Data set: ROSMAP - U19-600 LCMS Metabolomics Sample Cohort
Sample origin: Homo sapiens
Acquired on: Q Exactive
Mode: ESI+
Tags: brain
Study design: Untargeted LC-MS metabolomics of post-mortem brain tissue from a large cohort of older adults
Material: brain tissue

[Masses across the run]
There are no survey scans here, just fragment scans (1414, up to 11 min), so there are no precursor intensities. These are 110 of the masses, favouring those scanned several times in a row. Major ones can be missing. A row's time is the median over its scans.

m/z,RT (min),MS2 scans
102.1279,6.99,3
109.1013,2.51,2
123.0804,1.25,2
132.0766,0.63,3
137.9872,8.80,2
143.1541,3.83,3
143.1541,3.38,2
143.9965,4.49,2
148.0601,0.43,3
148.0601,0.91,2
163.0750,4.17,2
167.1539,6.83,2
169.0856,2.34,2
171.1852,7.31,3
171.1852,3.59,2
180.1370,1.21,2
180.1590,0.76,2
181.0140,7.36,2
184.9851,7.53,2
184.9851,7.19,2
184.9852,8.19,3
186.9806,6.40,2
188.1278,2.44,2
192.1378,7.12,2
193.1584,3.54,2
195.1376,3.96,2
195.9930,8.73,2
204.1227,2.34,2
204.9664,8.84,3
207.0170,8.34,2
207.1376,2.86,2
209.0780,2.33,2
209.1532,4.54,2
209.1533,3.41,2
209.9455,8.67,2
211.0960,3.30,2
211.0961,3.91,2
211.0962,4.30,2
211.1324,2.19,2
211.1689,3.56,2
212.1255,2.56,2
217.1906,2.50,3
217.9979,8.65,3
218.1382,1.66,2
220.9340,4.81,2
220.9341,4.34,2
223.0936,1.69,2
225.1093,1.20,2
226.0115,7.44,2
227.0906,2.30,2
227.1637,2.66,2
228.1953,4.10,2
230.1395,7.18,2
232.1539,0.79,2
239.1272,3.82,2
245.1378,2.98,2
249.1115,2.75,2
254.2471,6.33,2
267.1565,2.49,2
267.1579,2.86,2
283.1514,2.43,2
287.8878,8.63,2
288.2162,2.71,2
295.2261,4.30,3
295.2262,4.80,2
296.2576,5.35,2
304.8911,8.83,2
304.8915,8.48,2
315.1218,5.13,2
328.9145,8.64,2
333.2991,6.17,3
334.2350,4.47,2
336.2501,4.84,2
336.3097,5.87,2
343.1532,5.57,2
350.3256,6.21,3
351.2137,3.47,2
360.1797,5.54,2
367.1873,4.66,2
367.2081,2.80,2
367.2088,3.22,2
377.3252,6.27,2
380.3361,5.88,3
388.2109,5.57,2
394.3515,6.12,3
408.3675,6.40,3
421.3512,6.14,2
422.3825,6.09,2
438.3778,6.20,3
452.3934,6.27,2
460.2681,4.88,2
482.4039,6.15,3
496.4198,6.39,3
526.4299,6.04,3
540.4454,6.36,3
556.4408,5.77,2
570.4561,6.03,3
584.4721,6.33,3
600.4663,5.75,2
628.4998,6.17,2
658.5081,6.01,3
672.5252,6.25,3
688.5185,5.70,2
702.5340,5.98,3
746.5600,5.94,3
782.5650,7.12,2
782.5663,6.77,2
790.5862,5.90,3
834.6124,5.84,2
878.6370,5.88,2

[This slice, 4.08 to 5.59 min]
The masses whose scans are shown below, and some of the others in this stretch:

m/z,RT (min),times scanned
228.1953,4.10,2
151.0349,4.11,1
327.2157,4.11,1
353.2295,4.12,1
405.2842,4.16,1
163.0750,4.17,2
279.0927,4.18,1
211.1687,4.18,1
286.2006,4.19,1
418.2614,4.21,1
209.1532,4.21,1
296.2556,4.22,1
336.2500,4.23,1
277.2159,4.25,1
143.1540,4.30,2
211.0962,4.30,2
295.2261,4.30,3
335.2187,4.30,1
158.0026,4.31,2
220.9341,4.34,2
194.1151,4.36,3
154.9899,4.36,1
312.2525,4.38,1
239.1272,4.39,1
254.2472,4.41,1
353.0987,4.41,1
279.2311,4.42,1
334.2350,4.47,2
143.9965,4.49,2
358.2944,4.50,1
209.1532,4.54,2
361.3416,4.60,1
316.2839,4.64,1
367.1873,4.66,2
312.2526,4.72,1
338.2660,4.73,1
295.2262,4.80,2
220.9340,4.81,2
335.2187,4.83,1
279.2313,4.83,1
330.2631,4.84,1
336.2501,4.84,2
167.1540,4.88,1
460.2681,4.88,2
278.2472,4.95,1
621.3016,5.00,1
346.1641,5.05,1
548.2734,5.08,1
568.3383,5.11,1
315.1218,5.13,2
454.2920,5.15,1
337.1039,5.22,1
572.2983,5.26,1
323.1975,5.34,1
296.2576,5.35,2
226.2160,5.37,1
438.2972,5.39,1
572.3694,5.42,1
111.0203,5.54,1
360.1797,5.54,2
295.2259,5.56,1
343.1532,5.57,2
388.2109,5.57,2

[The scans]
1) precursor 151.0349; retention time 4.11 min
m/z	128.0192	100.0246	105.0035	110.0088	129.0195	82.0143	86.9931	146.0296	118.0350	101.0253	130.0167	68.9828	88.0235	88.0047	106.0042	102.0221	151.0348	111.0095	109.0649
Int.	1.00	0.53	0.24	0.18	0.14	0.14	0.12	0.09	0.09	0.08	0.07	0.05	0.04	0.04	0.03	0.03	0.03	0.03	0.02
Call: Probably not a sample metabolite as such: magnesium adduct ion, MgC5H7N2O2+. Confidence 0.79.

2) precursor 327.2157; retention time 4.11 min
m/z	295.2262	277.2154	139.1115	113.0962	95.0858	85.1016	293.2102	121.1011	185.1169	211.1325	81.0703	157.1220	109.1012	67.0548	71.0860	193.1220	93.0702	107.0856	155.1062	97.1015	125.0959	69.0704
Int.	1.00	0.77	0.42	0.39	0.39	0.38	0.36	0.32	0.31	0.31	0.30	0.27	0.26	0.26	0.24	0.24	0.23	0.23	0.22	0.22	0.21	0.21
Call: Likely formula C18H30O5 ([M+H]+, ion C18H31O5+). Confidence 0.70.
Annotated peaks:
- m/z 211.1325 C12H19O3+
- m/z 193.1220 C12H17O2+
- m/z 185.1169 C10H17O3+
- m/z 157.1220 C9H17O2+
- m/z 155.1062 C9H15O2+
- m/z 139.1115 C9H15O+
- m/z 125.0959 C8H13O+
- m/z 121.1011 C9H13+
- m/z 113.0962 C7H13O+
- m/z 109.1012 C8H13+
- m/z 107.0856 C8H11+
- m/z 97.1015 C7H13+
- m/z 95.0858 C7H11+
- m/z 93.0702 C7H9+
- m/z 85.1016 C6H13+
- m/z 81.0703 C6H9+
- m/z 71.0860 C5H11+
- m/z 69.0704 C5H9+
- m/z 67.0548 C5H7+

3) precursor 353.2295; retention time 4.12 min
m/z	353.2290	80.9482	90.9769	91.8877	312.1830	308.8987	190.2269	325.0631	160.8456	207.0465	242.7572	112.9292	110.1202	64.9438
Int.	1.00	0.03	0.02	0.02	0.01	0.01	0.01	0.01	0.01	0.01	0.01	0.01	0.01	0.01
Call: Composition C18H34NaO5+; not identified further. Another ion of the same compound would help confirm this.

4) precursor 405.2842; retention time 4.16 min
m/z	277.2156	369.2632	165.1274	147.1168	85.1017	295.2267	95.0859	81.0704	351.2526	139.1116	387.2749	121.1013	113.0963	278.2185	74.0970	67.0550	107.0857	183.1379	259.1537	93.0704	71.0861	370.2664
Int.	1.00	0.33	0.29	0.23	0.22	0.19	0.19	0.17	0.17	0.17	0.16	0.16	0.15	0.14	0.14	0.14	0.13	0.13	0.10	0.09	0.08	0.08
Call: A weak lead: MG 18:1;O3, C21H40O7, [M+H]+. Confidence 0.51.
Annotated peaks:
- m/z 387.2749 C21H39O6+ loss of H2O
- m/z 369.2632 C21H37O5+ loss of 2 H2O
- m/z 351.2526 C21H35O4+ loss of 3 H2O
- m/z 295.2267 C18H31O3+
- m/z 277.2156 C18H29O2+
- m/z 259.1537 C13H23O5+
- m/z 183.1379 C11H19O2+
- m/z 165.1274 C11H17O+
- m/z 147.1168 C11H15+
- m/z 139.1116 C9H15O+
- m/z 121.1013 C9H13+
- m/z 113.0963 C7H13O+
- m/z 107.0857 C8H11+
- m/z 95.0859 C7H11+
- m/z 93.0704 C7H9+
- m/z 85.1017 C6H13+
- m/z 81.0704 C6H9+
- m/z 71.0861 C5H11+
- m/z 67.0550 C5H7+

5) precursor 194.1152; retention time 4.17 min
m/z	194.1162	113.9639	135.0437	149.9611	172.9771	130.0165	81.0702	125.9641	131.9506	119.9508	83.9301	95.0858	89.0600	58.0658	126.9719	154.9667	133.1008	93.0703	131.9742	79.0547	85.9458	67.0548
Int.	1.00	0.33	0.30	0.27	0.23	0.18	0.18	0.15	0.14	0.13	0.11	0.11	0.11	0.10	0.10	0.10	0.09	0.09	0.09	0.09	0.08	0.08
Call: Likely inorganic or metal-containing ion. This scan alone may not settle the call. Confidence 0.78.

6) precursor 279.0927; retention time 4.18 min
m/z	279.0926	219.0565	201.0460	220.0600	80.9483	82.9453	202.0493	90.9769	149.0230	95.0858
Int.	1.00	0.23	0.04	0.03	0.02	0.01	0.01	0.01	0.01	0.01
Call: Tentative composition C18H16OP+.

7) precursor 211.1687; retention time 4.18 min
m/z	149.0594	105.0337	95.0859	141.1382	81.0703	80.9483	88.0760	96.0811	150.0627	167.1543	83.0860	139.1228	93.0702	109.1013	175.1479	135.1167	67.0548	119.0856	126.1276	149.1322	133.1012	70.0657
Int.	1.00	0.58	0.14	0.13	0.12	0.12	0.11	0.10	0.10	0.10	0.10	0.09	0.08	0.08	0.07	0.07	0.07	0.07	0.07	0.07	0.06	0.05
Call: Likely formula C13H22O2 ([M+H]+, ion C13H23O2+). Much of the strong signal is not assigned to this ion.

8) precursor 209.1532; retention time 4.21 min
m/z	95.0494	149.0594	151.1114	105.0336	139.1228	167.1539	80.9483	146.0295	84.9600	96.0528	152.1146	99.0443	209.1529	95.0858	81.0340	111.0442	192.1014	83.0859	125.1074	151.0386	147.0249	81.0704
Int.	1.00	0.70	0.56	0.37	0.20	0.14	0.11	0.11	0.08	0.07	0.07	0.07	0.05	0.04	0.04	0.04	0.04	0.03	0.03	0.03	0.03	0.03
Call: Tentative composition C13H21O2+. Confidence 0.66.
Annotated peaks:
- m/z 209.1529 precursor
- m/z 151.1114 C10H15O+ loss of C3H6O
- m/z 105.0336 C7H5O+
- m/z 99.0443 C5H7O2+
- m/z 95.0858 C7H11+
- m/z 95.0494 C6H7O+
- m/z 81.0340 C5H5O+

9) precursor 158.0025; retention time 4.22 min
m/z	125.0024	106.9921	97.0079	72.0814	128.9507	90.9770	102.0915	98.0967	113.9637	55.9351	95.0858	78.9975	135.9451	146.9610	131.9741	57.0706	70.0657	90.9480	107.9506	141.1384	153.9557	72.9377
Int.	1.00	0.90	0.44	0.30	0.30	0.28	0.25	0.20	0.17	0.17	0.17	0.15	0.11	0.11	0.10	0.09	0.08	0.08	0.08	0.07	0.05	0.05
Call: Formula: undetermined. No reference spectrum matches.

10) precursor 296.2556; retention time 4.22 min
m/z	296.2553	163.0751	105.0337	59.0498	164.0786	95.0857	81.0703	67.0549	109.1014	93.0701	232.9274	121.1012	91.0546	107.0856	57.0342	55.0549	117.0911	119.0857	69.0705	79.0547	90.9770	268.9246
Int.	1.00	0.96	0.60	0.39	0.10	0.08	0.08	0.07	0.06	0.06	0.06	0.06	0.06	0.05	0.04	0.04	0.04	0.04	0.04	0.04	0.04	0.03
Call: Low-mass fragments fit 95.0857 C7H11+, 93.0701 C7H9+, 91.0546 C7H7+, 81.0703 C6H9+. Formula: undetermined. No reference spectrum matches.

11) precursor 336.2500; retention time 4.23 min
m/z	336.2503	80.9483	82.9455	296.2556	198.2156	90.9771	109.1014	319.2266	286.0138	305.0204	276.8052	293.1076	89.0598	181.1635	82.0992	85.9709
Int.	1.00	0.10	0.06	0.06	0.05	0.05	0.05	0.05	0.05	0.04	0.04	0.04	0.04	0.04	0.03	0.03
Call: Composition C18H35NNaO3+; not identified further. This scan alone may not settle the call.

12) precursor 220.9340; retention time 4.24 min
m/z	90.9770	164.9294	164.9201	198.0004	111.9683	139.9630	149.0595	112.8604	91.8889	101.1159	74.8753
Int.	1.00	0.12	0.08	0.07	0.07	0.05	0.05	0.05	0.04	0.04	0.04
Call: Likely inorganic or metal-containing ion. Confidence 0.80.

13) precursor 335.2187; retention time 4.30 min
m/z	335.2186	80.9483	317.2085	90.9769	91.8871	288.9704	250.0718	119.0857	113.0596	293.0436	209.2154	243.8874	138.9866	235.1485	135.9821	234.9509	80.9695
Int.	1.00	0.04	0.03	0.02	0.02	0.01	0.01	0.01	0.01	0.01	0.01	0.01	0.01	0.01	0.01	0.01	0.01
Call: Composition C18H32NaO4+; not identified further. Another ion of the same compound would help confirm this.

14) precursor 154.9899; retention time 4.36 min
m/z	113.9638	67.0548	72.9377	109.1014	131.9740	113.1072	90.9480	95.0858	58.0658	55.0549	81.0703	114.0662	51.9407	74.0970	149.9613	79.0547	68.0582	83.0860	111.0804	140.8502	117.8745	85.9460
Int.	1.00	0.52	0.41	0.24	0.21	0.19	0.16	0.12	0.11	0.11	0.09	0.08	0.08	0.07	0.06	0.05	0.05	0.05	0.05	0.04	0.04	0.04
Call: Probably not a sample metabolite as such: iron adduct ion, FeC4H7N2O+. Confidence 0.94.

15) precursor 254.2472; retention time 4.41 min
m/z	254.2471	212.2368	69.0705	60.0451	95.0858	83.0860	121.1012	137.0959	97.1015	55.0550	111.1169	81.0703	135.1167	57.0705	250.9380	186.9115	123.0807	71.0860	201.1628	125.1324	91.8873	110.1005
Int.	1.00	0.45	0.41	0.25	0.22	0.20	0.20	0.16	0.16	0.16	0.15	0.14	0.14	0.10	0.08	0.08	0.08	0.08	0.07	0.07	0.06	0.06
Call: Likely formula C16H31NO ([M+H]+, ion C16H32NO+). Confidence 0.85.
Annotated peaks:
- m/z 254.2471 precursor
- m/z 212.2368 C14H30N+ loss of C2H2O
- m/z 137.0959 C9H13O+
- m/z 135.1167 C10H15+
- m/z 125.1324 C9H17+
- m/z 123.0807 C8H11O+
- m/z 121.1012 C9H13+
- m/z 111.1169 C8H15+
- m/z 97.1015 C7H13+
- m/z 95.0858 C7H11+
- m/z 83.0860 C6H11+
- m/z 81.0703 C6H9+
- m/z 71.0860 C5H11+
- m/z 69.0705 C5H9+
- m/z 60.0451 C2H6NO+
- m/z 57.0705 C4H9+
- m/z 55.0550 C4H7+
Ranked candidates for C16H31NO [M+H]+:
- 22% N-[(E)-tetradec-2-enyl]acetamide, CCCCCCCCCCCC=CCNC(C)=O
- 78% other

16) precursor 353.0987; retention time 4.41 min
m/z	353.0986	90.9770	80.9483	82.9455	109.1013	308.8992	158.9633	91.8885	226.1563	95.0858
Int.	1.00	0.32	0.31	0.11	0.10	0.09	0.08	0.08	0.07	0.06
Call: Tentative composition C18H18NaO6+. Another ion of the same compound would help confirm this.

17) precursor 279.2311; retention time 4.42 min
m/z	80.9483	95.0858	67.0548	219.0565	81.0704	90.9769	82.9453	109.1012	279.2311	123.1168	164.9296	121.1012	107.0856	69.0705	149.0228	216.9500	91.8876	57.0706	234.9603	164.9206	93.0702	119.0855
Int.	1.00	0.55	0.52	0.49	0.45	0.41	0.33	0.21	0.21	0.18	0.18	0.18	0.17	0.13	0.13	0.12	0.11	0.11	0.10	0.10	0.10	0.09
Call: Composition C18H31O2+; not identified further. This scan alone may not settle the call.

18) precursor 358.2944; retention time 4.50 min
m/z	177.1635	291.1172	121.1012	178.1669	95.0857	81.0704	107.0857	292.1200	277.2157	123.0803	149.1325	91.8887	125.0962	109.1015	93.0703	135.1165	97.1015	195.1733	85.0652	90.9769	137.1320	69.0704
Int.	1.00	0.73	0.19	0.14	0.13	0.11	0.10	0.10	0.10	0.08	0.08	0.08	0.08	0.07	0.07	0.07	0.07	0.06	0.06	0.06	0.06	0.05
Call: Likely formula C20H36O4 ([M+NH4]+, ion C20H40NO4+). Confidence 0.94.
Annotated peaks:
- m/z 277.2157 C18H29O2+
- m/z 177.1635 C13H21+
- m/z 149.1325 C11H17+
- m/z 137.1320 C10H17+
- m/z 135.1165 C10H15+
- m/z 125.0962 C8H13O+
- m/z 123.0803 C8H11O+
- m/z 121.1012 C9H13+
- m/z 109.1015 C8H13+
- m/z 107.0857 C8H11+
- m/z 97.1015 C7H13+
- m/z 95.0857 C7H11+
- m/z 93.0703 C7H9+
- m/z 85.0652 C5H9O+
- m/z 81.0704 C6H9+
- m/z 69.0704 C5H9+

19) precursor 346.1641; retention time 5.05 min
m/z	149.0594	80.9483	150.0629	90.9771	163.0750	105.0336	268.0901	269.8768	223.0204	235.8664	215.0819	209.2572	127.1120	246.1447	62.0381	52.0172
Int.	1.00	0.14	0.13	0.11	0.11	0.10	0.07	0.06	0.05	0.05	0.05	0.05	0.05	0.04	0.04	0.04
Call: Likely formula C19H20O5 ([M+NH4]+, ion C19H24NO5+). Confidence 0.95.
Annotated peaks:
- m/z 163.0750 C10H11O2+
- m/z 149.0594 C9H9O2+
- m/z 127.1120 C8H15O+
- m/z 105.0336 C7H5O+
Ranked candidates for C19H20O5 [M+NH4]+:
- 29% 3-(2-benzoyloxyethoxy)propyl benzoate, O=C(OCCCOCCOC(=O)c1ccccc1)c1ccccc1
- 20% 2-(2-benzoyloxypropoxy)ethyl benzoate, CC(COCCOC(=O)c1ccccc1)OC(=O)c1ccccc1
- 6% 2-(1-benzoyloxypropan-2-yloxy)ethyl benzoate, CC(COC(=O)c1ccccc1)OCCOC(=O)c1ccccc1
- 45% other

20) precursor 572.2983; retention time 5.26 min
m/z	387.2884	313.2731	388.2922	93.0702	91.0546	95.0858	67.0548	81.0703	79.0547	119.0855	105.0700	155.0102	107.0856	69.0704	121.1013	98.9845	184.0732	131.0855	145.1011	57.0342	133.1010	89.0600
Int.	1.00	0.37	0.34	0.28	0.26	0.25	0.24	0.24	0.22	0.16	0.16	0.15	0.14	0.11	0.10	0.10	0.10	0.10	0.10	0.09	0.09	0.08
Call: Composition C28H47NO9P+; not identified further. Confidence 0.93. Class: Glycerophospholipids.
Annotated peaks:
- m/z 387.2884 C25H39O3+
- m/z 313.2731 C19H37O3+
- m/z 184.0732 C5H15NO4P+
- m/z 155.0102 C3H8O5P+
- m/z 145.1011 C11H13+
- m/z 133.1010 C10H13+
- m/z 131.0855 C10H11+
- m/z 121.1013 C9H13+
- m/z 119.0855 C9H11+
- m/z 107.0856 C8H11+
- m/z 105.0700 C8H9+
- m/z 98.9845 H4O4P+
- m/z 95.0858 C7H11+
- m/z 93.0702 C7H9+
- m/z 91.0546 C7H7+
- m/z 89.0600 C4H9O2+
- m/z 81.0703 C6H9+
- m/z 79.0547 C6H7+
- m/z 69.0704 C5H9+
- m/z 67.0548 C5H7+
- m/z 57.0342 C3H5O+

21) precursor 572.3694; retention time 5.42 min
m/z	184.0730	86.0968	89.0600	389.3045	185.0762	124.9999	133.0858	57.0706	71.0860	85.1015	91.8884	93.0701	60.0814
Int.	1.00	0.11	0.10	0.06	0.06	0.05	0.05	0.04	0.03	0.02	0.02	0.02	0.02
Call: Composition C30H55NO7P+; not identified further. Confidence 0.98. Class: Glycerophospholipids.
Annotated peaks:
- m/z 389.3045 C25H41O3+
- m/z 184.0730 C5H15NO4P+
- m/z 124.9999 C2H6O4P+
- m/z 86.0968 C5H12N+

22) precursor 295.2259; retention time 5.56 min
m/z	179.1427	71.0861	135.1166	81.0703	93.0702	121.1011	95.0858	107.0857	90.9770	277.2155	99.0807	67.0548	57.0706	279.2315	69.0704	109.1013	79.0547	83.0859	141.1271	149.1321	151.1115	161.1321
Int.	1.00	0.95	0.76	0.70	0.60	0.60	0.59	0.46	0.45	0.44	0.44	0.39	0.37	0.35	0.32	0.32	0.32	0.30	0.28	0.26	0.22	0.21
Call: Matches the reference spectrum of FA 18:3;O: C18H30O3, ion [M+H]+.
Annotated peaks:
- m/z 277.2155 C18H29O2+ loss of H2O
- m/z 179.1427 C12H19O+
- m/z 161.1321 C12H17+
- m/z 151.1115 C10H15O+
- m/z 149.1321 C11H17+
- m/z 135.1166 C10H15+
- m/z 121.1011 C9H13+
- m/z 109.1013 C8H13+
- m/z 107.0857 C8H11+
- m/z 99.0807 C6H11O+
- m/z 95.0858 C7H11+
- m/z 93.0702 C7H9+
- m/z 83.0859 C6H11+
- m/z 81.0703 C6H9+
- m/z 79.0547 C6H7+
- m/z 71.0861 C5H11+
- m/z 69.0704 C5H9+
- m/z 67.0548 C5H7+

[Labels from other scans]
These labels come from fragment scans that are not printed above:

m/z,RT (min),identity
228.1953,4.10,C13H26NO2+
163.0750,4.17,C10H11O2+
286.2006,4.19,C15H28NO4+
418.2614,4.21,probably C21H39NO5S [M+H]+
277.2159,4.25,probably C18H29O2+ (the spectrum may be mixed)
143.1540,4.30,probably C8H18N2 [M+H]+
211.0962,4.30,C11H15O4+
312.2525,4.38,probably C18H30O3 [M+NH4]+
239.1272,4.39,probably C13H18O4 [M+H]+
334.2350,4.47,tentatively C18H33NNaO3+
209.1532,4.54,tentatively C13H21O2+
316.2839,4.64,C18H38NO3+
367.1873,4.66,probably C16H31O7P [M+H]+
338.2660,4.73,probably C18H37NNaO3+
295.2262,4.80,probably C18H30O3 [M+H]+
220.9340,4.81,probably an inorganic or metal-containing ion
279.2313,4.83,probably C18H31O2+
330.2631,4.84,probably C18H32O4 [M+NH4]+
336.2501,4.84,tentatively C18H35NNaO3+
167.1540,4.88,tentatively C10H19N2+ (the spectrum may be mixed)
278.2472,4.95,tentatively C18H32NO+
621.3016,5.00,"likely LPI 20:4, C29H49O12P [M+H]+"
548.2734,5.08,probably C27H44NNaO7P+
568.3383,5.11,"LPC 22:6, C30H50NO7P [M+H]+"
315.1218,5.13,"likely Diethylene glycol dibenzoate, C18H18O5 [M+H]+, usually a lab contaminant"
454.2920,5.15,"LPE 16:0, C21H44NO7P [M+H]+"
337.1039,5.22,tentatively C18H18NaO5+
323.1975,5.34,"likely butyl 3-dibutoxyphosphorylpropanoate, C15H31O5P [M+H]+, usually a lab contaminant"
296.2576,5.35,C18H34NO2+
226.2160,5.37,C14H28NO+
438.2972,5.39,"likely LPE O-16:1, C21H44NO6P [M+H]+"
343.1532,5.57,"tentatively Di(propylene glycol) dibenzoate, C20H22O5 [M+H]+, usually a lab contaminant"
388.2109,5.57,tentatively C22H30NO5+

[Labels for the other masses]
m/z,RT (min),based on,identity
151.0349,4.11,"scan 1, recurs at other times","probably a magnesium adduct ion (perhaps background, or a peak's tail)"
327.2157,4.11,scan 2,probably C18H30O5 [M+H]+
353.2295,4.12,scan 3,probably C18H34NaO5+
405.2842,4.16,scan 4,"tentatively MG 18:1;O3, C21H40O7 [M+H]+"
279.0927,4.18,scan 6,tentatively C18H16OP+
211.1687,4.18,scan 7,probably C13H22O2 [M+H]+ (the spectrum may be mixed)
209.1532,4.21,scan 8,tentatively C13H21O2+
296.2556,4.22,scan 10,unlabelled
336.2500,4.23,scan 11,probably C18H35NNaO3+
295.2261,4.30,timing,probably [M+H]+ of the molecule that gives 312.2525 (C18H30O3)
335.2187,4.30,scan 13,probably C18H32NaO4+
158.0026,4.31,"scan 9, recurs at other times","unlabelled (perhaps background, or a peak's tail)"
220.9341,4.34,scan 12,probably an inorganic or metal-containing ion
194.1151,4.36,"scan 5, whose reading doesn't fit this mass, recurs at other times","unlabelled (perhaps background, or a peak's tail)"
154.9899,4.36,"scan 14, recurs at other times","probably an iron adduct ion (perhaps background, or a peak's tail)"
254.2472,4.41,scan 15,probably C16H31NO [M+H]+
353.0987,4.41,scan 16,tentatively C18H18NaO6+
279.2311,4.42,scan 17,probably C18H31O2+
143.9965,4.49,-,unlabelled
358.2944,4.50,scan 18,probably C20H36O4 [M+NH4]+
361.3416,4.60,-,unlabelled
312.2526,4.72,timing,probably [M+NH4]+ of the molecule that gives 295.2262 (C18H30O3)
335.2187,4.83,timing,probably [M+Na]+ of the molecule that gives 330.2631 (C18H32O4)
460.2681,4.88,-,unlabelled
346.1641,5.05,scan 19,probably C19H20O5 [M+NH4]+
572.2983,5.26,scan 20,C28H47NO9P+
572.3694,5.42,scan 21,C30H55NO7P+
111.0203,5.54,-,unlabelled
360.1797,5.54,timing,"probably [M+NH4]+ of the molecule that gives 343.1532 (tentatively Di(propylene glycol) dibenzoate), usually a lab contaminant"
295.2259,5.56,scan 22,"putatively FA 18:3;O, C18H30O3 [M+H]+"

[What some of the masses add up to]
- At 4.38 min, 2 masses probably come from one molecule, C18H30O3: 312.2525 [M+NH4]+ and 295.2261 [M+H]+.
- At 4.80 min, 2 masses probably come from one molecule, C18H30O3: 295.2262 [M+H]+ and 312.2526 [M+NH4]+.
- At 4.84 min, 2 masses probably come from one molecule, C18H32O4: 330.2631 [M+NH4]+ and 335.2187 [M+Na]+.
- At 5.57 min, 2 masses probably come from one molecule, tentatively Di(propylene glycol) dibenzoate (C20H22O5), usually a lab contaminant: 343.1532 [M+H]+ and 360.1797 [M+NH4]+.